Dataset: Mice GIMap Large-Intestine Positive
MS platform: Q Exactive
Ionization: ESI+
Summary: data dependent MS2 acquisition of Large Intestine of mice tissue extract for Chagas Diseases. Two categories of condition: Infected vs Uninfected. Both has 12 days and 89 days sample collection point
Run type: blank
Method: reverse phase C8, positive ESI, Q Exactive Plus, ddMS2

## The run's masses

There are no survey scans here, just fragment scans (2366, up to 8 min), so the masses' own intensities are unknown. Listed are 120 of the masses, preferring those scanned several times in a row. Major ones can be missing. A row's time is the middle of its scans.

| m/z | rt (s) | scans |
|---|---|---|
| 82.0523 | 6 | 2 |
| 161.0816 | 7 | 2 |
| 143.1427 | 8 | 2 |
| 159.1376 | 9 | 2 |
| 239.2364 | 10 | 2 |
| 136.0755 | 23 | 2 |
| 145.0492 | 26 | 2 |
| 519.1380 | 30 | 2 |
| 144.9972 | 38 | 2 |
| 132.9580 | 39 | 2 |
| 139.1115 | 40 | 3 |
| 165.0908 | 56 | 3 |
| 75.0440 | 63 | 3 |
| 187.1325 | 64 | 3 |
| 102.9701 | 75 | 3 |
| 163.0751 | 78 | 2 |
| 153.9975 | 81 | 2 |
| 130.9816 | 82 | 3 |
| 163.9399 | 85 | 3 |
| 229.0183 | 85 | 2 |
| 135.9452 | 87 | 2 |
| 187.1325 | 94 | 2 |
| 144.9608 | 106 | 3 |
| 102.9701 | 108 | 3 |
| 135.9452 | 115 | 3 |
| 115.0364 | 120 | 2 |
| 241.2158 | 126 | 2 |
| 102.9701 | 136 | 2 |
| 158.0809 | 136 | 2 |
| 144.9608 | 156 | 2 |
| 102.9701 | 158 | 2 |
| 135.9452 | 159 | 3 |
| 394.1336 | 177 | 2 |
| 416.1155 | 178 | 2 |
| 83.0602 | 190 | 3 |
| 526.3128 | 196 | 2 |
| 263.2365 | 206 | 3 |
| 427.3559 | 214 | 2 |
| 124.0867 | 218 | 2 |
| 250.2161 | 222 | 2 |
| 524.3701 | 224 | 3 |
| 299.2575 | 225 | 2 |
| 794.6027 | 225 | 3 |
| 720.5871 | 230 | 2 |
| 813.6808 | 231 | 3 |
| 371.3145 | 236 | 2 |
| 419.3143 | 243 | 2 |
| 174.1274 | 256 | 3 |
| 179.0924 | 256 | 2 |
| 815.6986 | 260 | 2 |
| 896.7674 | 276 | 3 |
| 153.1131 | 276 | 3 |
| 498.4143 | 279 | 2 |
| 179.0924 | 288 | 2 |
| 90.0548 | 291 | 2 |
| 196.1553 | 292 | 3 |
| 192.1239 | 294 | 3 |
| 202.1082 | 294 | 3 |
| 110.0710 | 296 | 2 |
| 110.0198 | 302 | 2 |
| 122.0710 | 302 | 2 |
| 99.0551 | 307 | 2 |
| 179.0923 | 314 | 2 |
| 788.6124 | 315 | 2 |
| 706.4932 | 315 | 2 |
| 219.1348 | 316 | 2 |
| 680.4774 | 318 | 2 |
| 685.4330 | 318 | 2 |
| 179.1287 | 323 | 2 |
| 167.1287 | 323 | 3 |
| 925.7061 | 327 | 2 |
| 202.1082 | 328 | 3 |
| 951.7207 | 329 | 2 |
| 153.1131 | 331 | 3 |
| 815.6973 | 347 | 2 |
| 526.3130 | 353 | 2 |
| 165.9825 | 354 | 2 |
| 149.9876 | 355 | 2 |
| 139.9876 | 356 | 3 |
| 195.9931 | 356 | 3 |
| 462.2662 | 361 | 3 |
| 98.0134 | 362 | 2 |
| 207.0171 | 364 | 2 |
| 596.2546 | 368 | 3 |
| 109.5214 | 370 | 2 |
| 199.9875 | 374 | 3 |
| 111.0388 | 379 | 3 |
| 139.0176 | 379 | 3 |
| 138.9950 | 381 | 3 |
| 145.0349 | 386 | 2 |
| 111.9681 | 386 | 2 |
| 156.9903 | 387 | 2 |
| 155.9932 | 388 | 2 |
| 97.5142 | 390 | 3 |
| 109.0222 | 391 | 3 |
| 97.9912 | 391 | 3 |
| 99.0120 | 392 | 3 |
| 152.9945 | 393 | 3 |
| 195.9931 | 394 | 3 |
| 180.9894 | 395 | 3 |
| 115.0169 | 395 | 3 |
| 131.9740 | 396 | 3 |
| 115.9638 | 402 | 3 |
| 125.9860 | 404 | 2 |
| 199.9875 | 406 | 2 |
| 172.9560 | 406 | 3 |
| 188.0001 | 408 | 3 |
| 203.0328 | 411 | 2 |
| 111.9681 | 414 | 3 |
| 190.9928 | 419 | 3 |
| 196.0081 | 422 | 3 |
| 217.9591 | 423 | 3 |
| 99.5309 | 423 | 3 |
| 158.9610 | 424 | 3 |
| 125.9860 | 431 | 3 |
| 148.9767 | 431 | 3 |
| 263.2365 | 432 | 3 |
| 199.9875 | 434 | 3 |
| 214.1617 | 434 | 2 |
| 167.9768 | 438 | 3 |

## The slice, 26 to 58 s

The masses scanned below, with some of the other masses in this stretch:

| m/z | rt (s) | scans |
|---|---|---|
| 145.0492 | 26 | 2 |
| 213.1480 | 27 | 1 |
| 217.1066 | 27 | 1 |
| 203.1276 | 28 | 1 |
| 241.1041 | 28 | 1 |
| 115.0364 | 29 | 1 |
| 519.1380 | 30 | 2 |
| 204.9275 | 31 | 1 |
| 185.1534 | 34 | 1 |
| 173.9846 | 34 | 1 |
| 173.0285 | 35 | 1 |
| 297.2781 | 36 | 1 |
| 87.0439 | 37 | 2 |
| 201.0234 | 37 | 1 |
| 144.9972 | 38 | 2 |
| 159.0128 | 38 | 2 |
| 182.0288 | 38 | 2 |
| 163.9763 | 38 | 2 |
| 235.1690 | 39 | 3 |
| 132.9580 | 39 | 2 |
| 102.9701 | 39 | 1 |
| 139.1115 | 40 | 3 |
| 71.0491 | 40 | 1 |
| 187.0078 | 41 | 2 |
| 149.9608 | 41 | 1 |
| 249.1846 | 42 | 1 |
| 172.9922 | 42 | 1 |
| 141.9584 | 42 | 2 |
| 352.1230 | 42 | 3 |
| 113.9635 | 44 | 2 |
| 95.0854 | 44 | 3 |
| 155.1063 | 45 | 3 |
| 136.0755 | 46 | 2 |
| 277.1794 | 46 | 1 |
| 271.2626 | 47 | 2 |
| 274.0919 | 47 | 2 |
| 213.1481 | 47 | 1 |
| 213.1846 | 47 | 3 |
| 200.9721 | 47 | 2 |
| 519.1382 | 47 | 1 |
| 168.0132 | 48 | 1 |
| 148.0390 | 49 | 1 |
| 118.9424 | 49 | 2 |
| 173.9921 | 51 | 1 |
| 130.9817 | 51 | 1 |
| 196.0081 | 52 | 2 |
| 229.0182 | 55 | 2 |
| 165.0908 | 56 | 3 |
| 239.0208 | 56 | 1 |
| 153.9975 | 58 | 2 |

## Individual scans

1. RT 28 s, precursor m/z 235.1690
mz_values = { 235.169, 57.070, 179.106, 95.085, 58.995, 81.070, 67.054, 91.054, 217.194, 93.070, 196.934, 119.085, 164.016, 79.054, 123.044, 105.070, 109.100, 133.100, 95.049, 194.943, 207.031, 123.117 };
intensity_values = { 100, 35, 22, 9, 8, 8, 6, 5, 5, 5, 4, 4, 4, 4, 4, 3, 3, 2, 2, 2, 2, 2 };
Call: Tentatively 3,5-Ditert-butyl-4-hydroxybenzaldehyde, CC(C)(C)c1cc(C=O)cc(C(C)(C)C)c1O (C15H22O2, [M+H]+).
Peak formulas, by exact mass: 235.169 precursor; 179.106 C11H15O2+; 133.100 C10H13+; 123.117 C9H15+; 123.044 C7H7O2+; 119.085 C9H11+; 109.100 C8H13+; 105.070 C8H9+; 95.085 C7H11+; 95.049 C6H7O+; 93.070 C7H9+; 91.054 C7H7+; 81.070 C6H9+; 79.054 C6H7+; 67.054 C5H7+; 57.070 C4H9+
Candidates for C15H22O2 [M+H]+, with the chance of each: 51% 3,5-Ditert-butyl-4-hydroxybenzaldehyde, CC(C)(C)c1cc(C=O)cc(C(C)(C)C)c1O; 12% 3,5-Di-tert-butylsalicylaldehyde, CC(C)(C)c1cc(C=O)c(O)c(C(C)(C)C)c1; 37% not listed

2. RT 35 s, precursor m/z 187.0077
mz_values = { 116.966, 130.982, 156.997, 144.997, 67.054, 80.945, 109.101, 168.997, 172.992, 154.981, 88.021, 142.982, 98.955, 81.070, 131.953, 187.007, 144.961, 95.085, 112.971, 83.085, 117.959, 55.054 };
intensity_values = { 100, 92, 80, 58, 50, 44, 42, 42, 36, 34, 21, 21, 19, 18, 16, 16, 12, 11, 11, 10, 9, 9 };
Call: Mass differences fit H2O to 168.997, CH2O to 156.997, CH4O to 154.981, C2H2O to 144.997. Low-mass fragments fit 67.054 C5H7+.

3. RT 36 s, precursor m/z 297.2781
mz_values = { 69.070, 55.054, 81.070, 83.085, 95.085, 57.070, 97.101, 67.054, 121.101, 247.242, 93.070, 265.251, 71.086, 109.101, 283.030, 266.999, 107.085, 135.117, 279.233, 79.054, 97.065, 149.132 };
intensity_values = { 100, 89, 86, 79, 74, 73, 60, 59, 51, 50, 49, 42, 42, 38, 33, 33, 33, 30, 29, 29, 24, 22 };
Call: Tentatively the lipid FA 18:1 methyl ester (C19H36O2, [M+H]+).
Peak formulas, by exact mass: 265.251 C18H33O+; 247.242 C18H31+; 149.132 C11H17+; 135.117 C10H15+; 121.101 C9H13+; 109.101 C8H13+; 107.085 C8H11+; 97.101 C7H13+; 97.065 C6H9O+; 95.085 C7H11+; 93.070 C7H9+; 83.085 C6H11+; 81.070 C6H9+; 79.054 C6H7+; 71.086 C5H11+; 69.070 C5H9+; 67.054 C5H7+; 57.070 C4H9+; 55.054 C4H7+

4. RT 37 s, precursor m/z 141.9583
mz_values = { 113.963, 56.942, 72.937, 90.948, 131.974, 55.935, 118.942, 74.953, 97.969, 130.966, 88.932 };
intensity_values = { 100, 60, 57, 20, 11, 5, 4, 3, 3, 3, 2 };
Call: Reads as inorganic or metal-containing ion.

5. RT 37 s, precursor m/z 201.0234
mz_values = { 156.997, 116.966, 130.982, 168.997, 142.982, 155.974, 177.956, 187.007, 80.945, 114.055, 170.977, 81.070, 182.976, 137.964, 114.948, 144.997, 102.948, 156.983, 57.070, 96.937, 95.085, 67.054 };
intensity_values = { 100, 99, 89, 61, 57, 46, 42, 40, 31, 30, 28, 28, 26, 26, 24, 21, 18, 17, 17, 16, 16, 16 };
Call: Mass differences fit CH4O to 168.997. Low-mass fragments fit 81.070 C6H9+, 67.054 C5H7+.

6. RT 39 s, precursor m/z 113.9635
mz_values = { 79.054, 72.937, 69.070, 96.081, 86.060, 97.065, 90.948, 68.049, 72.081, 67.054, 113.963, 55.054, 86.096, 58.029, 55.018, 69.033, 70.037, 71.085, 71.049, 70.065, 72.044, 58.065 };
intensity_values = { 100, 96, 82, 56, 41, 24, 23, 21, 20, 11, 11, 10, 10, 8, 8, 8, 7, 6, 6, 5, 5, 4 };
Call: Likely iron adduct ion: FeC2H4NO+.

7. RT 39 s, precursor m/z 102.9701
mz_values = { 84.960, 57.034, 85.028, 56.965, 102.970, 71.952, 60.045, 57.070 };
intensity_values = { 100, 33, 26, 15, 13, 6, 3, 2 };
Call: Mass differences fit H2O to 84.960, CH2O2 to 56.965.

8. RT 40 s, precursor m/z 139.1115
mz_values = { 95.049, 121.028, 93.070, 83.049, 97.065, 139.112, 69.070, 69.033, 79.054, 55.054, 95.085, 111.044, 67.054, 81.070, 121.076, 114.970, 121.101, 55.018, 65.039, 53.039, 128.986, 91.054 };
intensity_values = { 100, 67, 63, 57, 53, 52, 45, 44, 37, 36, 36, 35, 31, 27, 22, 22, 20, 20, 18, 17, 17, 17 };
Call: Likely formula C9H14O ([M+H]+, ion C9H15O+).
Peak formulas, by exact mass: 139.112 precursor; 121.101 C9H13+; 97.065 C6H9O+; 95.085 C7H11+; 95.049 C6H7O+; 93.070 C7H9+; 91.054 C7H7+; 83.049 C5H7O+; 81.070 C6H9+; 79.054 C6H7+; 69.070 C5H9+; 69.033 C4H5O+; 67.054 C5H7+; 65.039 C5H5+; 55.054 C4H7+; 55.018 C3H3O+; 53.039 C4H5+

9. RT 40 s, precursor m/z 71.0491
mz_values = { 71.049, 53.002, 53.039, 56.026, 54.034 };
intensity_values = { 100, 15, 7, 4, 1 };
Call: Likely formula C4H6O ([M+H]+, ion C4H7O+).

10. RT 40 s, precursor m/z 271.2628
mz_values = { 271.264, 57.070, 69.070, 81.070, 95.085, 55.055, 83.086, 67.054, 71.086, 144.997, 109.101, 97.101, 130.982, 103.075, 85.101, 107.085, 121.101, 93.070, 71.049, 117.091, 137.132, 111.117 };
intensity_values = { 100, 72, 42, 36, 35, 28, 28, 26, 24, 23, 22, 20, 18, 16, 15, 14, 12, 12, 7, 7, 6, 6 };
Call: Likely formula C17H34O2 ([M+H]+, ion C17H35O2+). Likely class: Fatty Acyls.
Peak formulas, by exact mass: 271.264 precursor; 137.132 C10H17+; 121.101 C9H13+; 117.091 C6H13O2+; 111.117 C8H15+; 109.101 C8H13+; 107.085 C8H11+; 103.075 C5H11O2+; 97.101 C7H13+; 95.085 C7H11+; 93.070 C7H9+; 85.101 C6H13+; 83.086 C6H11+; 81.070 C6H9+; 71.086 C5H11+; 71.049 C4H7O+; 69.070 C5H9+; 67.054 C5H7+; 57.070 C4H9+; 55.055 C4H7+

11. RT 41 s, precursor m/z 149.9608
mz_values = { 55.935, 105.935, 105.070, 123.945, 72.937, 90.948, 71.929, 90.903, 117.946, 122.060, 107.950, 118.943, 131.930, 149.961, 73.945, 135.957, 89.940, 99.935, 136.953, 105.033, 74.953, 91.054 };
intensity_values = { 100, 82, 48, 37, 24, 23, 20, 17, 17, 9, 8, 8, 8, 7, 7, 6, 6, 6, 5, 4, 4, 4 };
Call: Reads as inorganic or metal-containing ion.

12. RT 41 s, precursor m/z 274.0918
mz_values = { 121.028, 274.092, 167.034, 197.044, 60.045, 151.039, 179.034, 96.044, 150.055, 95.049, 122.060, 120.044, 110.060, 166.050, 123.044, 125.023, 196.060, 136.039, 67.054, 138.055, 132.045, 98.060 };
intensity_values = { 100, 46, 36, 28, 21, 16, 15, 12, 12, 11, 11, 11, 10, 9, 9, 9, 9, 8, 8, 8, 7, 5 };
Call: Ion formula C11H16NO7+; adduct and structure open.
Peak formulas, by exact mass: 274.092 precursor; 197.044 C9H9O5+; 196.060 C9H10NO4+; 179.034 C9H7O4+; 167.034 C8H7O4+; 166.050 C8H8NO3+; 151.039 C8H7O3+; 150.055 C8H8NO2+; 138.055 C7H8NO2+; 136.039 C7H6NO2+; 132.045 C8H6NO+; 125.023 C6H5O3+; 123.044 C7H7O2+; 122.060 C7H8NO+; 121.028 C7H5O2+; 120.044 C7H6NO+; 110.060 C6H8NO+; 98.060 C5H8NO+; 96.044 C5H6NO+; 95.049 C6H7O+; 67.054 C5H7+; 60.045 C2H6NO+

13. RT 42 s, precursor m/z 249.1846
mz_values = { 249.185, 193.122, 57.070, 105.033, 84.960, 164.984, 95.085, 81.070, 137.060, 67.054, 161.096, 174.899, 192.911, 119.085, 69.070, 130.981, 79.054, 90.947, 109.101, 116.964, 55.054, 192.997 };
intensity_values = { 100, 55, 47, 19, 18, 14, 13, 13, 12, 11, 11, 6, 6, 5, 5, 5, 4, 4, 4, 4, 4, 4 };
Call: Likely formula C16H24O2 ([M+H]+, ion C16H25O2+).
Peak formulas, by exact mass: 249.185 precursor; 193.122 C12H17O2+; 161.096 C11H13O+; 137.060 C8H9O2+; 119.085 C9H11+; 109.101 C8H13+; 105.033 C7H5O+; 95.085 C7H11+; 81.070 C6H9+; 79.054 C6H7+; 69.070 C5H9+; 67.054 C5H7+; 57.070 C4H9+; 55.054 C4H7+
Candidates for C16H24O2 [M+H]+, with the chance of each: 25% methyl 3,5-ditert-butylbenzoate, COC(=O)c1cc(C(C)(C)C)cc(C(C)(C)C)c1; 6% 3',5'-Bis(tert-butyl)-4'-hydroxyacetophenone, CC(=O)c1cc(C(C)(C)C)c(O)c(C(C)(C)C)c1; 3% methyl 3,4-ditert-butylbenzoate, COC(=O)c1ccc(C(C)(C)C)c(C(C)(C)C)c1; 66% not listed

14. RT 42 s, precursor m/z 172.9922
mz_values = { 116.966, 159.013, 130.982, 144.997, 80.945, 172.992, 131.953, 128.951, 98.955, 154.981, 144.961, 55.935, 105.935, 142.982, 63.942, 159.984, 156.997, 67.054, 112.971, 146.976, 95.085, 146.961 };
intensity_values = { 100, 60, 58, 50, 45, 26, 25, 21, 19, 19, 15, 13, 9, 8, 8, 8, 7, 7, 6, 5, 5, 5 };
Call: Reads as inorganic or metal-containing ion.

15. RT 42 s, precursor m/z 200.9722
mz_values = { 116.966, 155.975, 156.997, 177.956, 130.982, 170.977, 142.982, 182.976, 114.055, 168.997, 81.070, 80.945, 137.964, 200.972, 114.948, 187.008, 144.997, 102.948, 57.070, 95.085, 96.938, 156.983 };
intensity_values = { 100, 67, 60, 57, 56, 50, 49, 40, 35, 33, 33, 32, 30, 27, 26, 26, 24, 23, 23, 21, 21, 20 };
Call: Reads as inorganic or metal-containing ion. A better scan would help confirm this.

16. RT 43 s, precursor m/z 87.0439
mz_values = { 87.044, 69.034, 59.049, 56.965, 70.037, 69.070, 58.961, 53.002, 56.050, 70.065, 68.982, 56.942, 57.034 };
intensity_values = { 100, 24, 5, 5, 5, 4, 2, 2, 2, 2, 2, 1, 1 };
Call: Tentatively gamma-Butyrolactone, O=C1CCCO1 (C4H6O2, [M+H]+).
Peak formulas, by exact mass: 87.044 precursor; 69.034 C4H5O+; 59.049 C3H7O+; 53.002 C3HO+
Candidates for C4H6O2 [M+H]+, with the chance of each: 55% gamma-Butyrolactone, O=C1CCCO1; 4% Crotonic acid, CC=CC(=O)O; 41% not listed

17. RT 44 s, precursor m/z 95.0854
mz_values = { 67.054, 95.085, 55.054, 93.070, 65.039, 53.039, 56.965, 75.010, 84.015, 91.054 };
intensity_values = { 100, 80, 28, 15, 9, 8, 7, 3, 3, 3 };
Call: Ion formula C7H11+; adduct and structure open. May be an in-source fragment.
Peak formulas, by exact mass: 95.085 precursor; 67.054 C5H7+; 65.039 C5H5+; 55.054 C4H7+; 53.039 C4H5+

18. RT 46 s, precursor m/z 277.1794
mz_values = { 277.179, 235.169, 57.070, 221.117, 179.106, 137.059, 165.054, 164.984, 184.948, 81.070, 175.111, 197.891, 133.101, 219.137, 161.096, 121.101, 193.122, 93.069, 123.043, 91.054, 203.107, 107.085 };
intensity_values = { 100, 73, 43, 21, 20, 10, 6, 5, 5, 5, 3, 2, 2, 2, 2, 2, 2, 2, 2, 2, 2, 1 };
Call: Ion formula C17H25O3+; adduct and structure open.
Peak formulas, by exact mass: 277.179 precursor; 235.169 C15H23O2+; 221.117 C13H17O3+; 179.106 C11H15O2+; 165.054 C9H9O3+; 137.059 C8H9O2+; 81.070 C6H9+; 57.070 C4H9+

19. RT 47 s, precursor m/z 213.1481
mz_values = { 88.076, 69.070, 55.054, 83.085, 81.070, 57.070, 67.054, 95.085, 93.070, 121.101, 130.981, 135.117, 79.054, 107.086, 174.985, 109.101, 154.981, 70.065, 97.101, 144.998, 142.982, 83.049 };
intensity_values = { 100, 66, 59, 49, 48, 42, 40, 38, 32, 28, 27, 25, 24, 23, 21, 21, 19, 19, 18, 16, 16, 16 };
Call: Low-mass fragments fit 135.117 C10H15+, 121.101 C9H13+, 109.101 C8H13+, 107.086 C8H11+, 97.101 C7H13+, 95.085 C7H11+, 93.070 C7H9+, 83.085 C6H11+, 83.049 C5H7O+, 81.070 C6H9+, 79.054 C6H7+, 69.070 C5H9+, 67.054 C5H7+, 57.070 C4H9+, 55.054 C4H7+.

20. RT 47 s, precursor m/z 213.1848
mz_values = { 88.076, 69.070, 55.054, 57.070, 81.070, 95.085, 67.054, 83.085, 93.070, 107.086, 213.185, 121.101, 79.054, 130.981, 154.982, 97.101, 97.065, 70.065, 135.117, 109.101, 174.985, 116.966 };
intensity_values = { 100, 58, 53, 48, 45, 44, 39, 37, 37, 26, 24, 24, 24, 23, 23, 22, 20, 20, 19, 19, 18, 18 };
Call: Low-mass fragments fit 109.101 C8H13+, 97.101 C7H13+, 97.065 C6H9O+, 95.085 C7H11+, 83.085 C6H11+, 81.070 C6H9+, 69.070 C5H9+, 67.054 C5H7+, 57.070 C4H9+, 55.054 C4H7+.

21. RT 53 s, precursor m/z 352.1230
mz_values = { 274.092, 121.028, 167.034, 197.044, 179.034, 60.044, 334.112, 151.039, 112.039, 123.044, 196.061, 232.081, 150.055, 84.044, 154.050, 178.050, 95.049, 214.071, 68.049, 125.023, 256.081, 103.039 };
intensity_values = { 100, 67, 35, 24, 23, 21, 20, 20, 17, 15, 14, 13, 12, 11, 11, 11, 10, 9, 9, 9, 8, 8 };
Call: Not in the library, but it fragments like Aceneuramic acid (CC(=O)NC(C(O)CC(=O)C(=O)O)C(O)C(O)C(O)CO) offset by +42.0106 = +C2H2O. Likely C13H21NO10, observed as [M+H]+.
Peak formulas, by exact mass: 334.112 C13H20NO9+; 274.092 C11H16NO7+; 256.081 C11H14NO6+; 232.081 C9H14NO6+; 214.071 C9H12NO5+; 179.034 C9H7O4+; 178.050 C9H8NO3+; 167.034 C8H7O4+; 154.050 C7H8NO3+; 151.039 C8H7O3+; 150.055 C8H8NO2+; 125.023 C6H5O3+; 123.044 C7H7O2+; 121.028 C7H5O2+; 112.039 C5H6NO2+; 103.039 C4H7O3+; 95.049 C6H7O+; 84.044 C4H6NO+; 68.049 C4H6N+; 60.044 C2H6NO+

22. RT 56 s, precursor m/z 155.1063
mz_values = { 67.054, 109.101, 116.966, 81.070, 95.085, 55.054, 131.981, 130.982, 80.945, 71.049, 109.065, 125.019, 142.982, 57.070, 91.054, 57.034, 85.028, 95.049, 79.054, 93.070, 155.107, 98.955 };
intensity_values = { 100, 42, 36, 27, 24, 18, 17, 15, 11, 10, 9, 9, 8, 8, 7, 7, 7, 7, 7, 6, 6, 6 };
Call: Likely formula C9H14O2 ([M+H]+, ion C9H15O2+).
Peak formulas, by exact mass: 155.107 precursor; 109.101 C8H13+; 109.065 C7H9O+; 95.085 C7H11+; 95.049 C6H7O+; 93.070 C7H9+; 91.054 C7H7+; 85.028 C4H5O2+; 81.070 C6H9+; 79.054 C6H7+; 71.049 C4H7O+; 67.054 C5H7+; 57.070 C4H9+; 57.034 C3H5O+; 55.054 C4H7+
Candidates for C9H14O2 [M+H]+, with the chance of each: 12% 2-nonen-4-olide, CCCCCC1C=CC(=O)O1; 88% not listed

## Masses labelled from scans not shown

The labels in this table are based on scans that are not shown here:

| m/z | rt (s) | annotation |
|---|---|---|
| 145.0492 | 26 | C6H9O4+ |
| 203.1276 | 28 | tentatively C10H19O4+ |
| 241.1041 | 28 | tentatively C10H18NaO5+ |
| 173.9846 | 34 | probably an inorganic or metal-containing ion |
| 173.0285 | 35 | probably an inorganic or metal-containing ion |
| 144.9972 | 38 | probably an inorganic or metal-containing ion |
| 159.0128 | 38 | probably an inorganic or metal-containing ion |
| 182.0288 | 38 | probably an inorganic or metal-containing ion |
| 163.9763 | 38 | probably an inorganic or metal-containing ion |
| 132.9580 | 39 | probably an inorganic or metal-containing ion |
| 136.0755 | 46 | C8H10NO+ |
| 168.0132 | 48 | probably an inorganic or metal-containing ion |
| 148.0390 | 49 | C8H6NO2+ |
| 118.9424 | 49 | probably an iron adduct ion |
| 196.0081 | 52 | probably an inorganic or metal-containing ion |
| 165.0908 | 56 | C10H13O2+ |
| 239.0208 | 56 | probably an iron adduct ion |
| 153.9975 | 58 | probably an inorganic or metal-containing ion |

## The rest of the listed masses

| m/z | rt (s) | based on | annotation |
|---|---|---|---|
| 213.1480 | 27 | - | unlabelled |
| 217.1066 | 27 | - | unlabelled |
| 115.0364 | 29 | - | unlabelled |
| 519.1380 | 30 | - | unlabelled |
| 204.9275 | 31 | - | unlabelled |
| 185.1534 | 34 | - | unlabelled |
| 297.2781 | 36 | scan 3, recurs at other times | tentatively FA 18:1 methyl ester, C19H36O2 [M+H]+ (perhaps background, or a peak's tail) |
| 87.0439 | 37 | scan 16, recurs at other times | tentatively gamma-Butyrolactone, C4H6O2 [M+H]+ (perhaps background, or a peak's tail) |
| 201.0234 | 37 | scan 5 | unlabelled |
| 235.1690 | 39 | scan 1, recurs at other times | tentatively 3,5-Ditert-butyl-4-hydroxybenzaldehyde, C15H22O2 [M+H]+, usually a lab contaminant (perhaps background, or a peak's tail) |
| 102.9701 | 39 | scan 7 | unlabelled |
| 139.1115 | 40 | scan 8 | probably C9H14O [M+H]+ |
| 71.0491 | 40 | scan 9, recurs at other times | probably C4H6O [M+H]+ (perhaps background, or a peak's tail) |
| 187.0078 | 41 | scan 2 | unlabelled |
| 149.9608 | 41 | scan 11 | probably an inorganic or metal-containing ion |
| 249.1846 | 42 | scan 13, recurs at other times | probably C16H24O2 [M+H]+ (perhaps background, or a peak's tail) |
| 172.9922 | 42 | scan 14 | probably an inorganic or metal-containing ion |
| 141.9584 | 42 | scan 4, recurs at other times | probably an inorganic or metal-containing ion (perhaps background, or a peak's tail) |
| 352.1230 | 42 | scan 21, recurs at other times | probably C13H21NO10 [M+H]+ (perhaps background, or a peak's tail) |
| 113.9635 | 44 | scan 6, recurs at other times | probably an iron adduct ion (perhaps background, or a peak's tail) |
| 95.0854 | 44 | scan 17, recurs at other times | C7H11+ (perhaps background, or a peak's tail) |
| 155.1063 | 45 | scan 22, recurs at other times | probably C9H14O2 [M+H]+ (perhaps background, or a peak's tail) |
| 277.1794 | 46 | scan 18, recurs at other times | C17H25O3+ (perhaps background, or a peak's tail) |
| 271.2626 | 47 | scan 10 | probably C17H34O2 [M+H]+ |
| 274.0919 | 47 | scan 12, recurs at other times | C11H16NO7+ (perhaps background, or a peak's tail) |
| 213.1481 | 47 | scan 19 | unlabelled |
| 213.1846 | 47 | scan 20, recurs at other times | unlabelled (perhaps background, or a peak's tail) |
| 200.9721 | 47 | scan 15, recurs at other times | probably an inorganic or metal-containing ion (perhaps background, or a peak's tail) |
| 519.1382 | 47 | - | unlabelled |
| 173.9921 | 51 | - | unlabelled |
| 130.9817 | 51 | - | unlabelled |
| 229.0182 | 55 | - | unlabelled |